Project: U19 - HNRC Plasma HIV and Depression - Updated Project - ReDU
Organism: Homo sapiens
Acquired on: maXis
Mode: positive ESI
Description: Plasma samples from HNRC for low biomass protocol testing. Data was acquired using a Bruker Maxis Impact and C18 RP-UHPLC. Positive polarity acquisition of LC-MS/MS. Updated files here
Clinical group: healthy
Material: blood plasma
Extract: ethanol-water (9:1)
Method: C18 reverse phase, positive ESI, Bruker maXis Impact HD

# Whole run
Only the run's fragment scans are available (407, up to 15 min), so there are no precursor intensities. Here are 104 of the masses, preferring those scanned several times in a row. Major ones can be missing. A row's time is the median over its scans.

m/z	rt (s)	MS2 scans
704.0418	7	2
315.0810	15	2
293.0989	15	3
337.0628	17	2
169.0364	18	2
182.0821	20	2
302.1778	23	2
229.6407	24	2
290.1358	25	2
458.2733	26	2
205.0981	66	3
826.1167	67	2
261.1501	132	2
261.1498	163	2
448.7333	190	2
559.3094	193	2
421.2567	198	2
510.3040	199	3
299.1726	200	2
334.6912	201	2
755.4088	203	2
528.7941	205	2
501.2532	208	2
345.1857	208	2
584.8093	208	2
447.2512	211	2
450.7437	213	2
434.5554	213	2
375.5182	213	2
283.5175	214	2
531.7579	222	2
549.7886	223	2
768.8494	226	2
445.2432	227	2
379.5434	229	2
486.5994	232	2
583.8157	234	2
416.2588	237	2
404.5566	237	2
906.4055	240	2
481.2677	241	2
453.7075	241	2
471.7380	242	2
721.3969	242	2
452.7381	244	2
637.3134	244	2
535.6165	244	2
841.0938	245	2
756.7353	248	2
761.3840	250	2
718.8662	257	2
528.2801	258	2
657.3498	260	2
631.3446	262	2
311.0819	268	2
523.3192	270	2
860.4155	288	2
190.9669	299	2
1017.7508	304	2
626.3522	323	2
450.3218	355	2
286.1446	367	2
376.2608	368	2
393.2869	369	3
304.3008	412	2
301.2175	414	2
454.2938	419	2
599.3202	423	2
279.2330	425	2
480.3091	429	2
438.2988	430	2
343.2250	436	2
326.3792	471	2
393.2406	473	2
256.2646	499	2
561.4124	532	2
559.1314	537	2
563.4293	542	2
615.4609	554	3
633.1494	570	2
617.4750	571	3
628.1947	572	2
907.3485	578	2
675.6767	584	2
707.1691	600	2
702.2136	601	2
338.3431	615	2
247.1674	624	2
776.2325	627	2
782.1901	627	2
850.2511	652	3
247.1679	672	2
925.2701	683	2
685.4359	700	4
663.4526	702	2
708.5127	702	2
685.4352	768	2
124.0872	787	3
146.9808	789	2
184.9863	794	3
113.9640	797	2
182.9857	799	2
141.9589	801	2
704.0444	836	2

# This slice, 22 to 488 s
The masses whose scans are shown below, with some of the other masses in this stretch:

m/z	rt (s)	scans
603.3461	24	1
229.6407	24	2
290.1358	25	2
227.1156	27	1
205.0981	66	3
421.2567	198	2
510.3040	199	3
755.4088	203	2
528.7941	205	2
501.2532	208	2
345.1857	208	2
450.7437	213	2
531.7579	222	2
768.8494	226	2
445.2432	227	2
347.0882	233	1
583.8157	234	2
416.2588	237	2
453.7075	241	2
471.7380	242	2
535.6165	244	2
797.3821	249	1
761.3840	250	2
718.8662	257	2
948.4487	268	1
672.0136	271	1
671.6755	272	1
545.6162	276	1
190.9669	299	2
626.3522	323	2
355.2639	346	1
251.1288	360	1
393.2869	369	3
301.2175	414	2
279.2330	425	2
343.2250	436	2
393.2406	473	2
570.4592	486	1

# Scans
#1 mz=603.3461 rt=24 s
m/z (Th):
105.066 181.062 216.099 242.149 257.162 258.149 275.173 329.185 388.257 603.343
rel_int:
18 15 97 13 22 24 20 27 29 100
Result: Likely formula C25H46N8O9 ([M+H]+, ion C25H47N8O9+).
Possible structures for C25H46N8O9 [M+H]+ (probability):
CC(C)CC(NC(=O)C(CCC(N)=O)NC(=O)C(N)CO)C(=O)NC(CCC(N)=O)C(=O)NC(CCCCN)C(=O)O (in silico) 0.10
other 0.90
Peaks:
105.066 C3H9N2O2+
181.062 C8H9N2O3+
257.162 C11H21N4O3+
603.343 precursor

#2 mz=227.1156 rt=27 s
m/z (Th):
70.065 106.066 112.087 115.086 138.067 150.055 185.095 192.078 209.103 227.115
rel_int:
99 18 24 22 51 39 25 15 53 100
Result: Best ion formula, uncertain: C9H15N4O3+. Possibly formed in the source.
Peaks:
70.065 C4H8N+
106.066 C7H8N+
112.087 C5H10N3+
115.086 C5H11N2O+
138.067 C6H8N3O+
150.055 C8H8NO2+
192.078 C9H10N3O2+
209.103 C9H13N4O2+
227.115 precursor

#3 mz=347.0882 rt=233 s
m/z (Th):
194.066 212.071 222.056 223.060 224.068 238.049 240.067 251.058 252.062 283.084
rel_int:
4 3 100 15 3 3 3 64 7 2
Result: Tentatively COC(=O)c1c(C)nc(CO)c(C(=O)O)c1-c1ccccc1[N+](=O)[O-] or a related isomer (C16H14N2O7, [M+H]+). Class: Benzene and substituted derivatives.
Possible structures for C16H14N2O7 [M+H]+ (probability):
COC(=O)c1c(C)nc(CO)c(C(=O)O)c1-c1ccccc1[N+](=O)[O-] 0.35
COC(=O)c1c(C)nc(CO)c(C(=O)O)c1-c1cccc([N+](=O)[O-])c1 (in silico) 0.04
other 0.61
Peaks:
222.056 C14H8NO2+

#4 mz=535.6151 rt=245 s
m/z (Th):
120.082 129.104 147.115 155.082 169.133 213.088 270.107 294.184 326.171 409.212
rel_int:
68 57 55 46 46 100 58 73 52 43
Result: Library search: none. No formula scored well. By mass alone: 129.104 C6H13N2O+, 120.082 C8H10N+.

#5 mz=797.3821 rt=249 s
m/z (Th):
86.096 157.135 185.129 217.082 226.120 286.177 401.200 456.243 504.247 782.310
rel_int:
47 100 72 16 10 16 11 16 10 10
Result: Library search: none. No formula scored well. By mass alone: 157.135 C8H17N2O+, 86.096 C5H12N+.

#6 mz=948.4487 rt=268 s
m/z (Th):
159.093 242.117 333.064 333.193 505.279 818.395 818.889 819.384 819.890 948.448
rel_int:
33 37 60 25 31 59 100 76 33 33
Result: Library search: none. No formula scored well.

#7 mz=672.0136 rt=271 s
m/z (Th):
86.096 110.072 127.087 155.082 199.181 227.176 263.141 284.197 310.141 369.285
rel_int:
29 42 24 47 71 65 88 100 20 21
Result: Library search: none. No formula scored well. By mass alone: 86.096 C5H12N+.

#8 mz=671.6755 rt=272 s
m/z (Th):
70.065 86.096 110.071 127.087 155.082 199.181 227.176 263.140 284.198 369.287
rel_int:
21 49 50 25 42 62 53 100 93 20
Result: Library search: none. No formula scored well. By mass alone: 86.096 C5H12N+, 70.065 C4H8N+.

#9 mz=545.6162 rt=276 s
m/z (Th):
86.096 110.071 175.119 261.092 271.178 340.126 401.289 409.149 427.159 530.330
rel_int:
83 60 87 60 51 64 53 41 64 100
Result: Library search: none. No formula scored well. By mass alone: 86.096 C5H12N+.

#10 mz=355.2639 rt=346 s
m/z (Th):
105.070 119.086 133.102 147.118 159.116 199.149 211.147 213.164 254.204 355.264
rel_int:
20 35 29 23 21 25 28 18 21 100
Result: The ion is C24H35O2+. Class: Steroids and steroid derivatives.
Peaks:
105.070 C8H9+
119.086 C9H11+
133.102 C10H13+
147.118 C11H15+
159.116 C12H15+
199.149 C15H19+
211.147 C16H19+
213.164 C16H21+
355.264 precursor

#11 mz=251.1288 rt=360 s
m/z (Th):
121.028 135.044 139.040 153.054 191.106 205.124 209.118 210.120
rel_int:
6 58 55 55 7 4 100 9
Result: Likely formula C14H18O4 ([M+H]+, ion C14H19O4+).
Peaks:
121.028 C7H5O2+
135.044 C8H7O2+
139.040 C7H7O3+
153.054 C8H9O3+
191.106 C12H15O2+
209.118 C12H17O3+

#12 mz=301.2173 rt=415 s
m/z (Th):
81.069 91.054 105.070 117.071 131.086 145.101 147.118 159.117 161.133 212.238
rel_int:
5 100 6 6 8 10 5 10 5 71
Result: The ion is C20H29O2+.
Peaks:
81.069 C6H9+
91.054 C7H7+
105.070 C8H9+
117.071 C9H9+
131.086 C10H11+
145.101 C11H13+
147.118 C11H15+
159.117 C12H15+
161.133 C12H17+

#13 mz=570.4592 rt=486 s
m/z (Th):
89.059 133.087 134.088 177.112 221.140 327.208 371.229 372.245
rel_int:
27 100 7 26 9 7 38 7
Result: Likely formula C29H60O9 ([M+NH4]+, ion C29H64NO9+). Class: Organooxygen compounds.
Possible structures for C29H60O9 [M+NH4]+ (probability):
CCCCCCCCCCCC(C)OCCOCCOCCOCCOCCOCCOCCOCCO 0.26
CCCCCCCCCCCCCOCCOCCOCCOCCOCCOCCOCCOCCO 0.14
CCCCCCCCCCC(CC)OCCOCCOCCOCCOCCOCCOCCOCCO (in silico) 0.04
CCCCCCC(CCCCCC)OCCOCCOCCOCCOCCOCCOCCOCCO (in silico) 0.03
other 0.53
Peaks:
89.059 C4H9O2+
133.087 C6H13O3+
177.112 C8H17O4+
221.140 C10H21O5+
371.229 C16H35O9+

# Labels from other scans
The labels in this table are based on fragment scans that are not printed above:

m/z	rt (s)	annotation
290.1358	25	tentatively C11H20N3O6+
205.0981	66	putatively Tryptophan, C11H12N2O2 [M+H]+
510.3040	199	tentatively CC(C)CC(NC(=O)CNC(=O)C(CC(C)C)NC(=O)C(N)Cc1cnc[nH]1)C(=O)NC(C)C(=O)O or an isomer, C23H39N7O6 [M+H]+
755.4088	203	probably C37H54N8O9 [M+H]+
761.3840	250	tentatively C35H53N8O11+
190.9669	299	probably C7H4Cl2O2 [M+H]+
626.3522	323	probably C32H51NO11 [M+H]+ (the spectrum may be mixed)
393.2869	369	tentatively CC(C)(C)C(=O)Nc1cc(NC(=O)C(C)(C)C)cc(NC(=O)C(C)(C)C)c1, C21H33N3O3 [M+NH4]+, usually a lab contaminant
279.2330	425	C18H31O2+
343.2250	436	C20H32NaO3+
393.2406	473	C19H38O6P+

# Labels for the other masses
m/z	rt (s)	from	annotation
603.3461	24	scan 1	probably C25H46N8O9 [M+H]+
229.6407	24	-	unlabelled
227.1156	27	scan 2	tentatively C9H15N4O3+
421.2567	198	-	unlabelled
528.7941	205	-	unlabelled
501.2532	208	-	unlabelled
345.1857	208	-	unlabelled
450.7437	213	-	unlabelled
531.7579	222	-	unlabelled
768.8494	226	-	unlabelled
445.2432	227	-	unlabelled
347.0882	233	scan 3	tentatively COC(=O)c1c(C)nc(CO)c(C(=O)O)c1-c1ccccc1[N+](=O)[O-] or an isomer, C16H14N2O7 [M+H]+
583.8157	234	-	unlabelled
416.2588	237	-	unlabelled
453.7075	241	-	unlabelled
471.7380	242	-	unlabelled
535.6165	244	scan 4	unlabelled
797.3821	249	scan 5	unlabelled
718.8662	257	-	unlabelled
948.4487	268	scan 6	unlabelled
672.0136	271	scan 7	unlabelled
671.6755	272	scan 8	unlabelled
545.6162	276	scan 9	unlabelled
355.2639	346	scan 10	C24H35O2+
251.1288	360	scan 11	probably C14H18O4 [M+H]+
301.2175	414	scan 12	C20H29O2+
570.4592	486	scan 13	probably C29H60O9 [M+NH4]+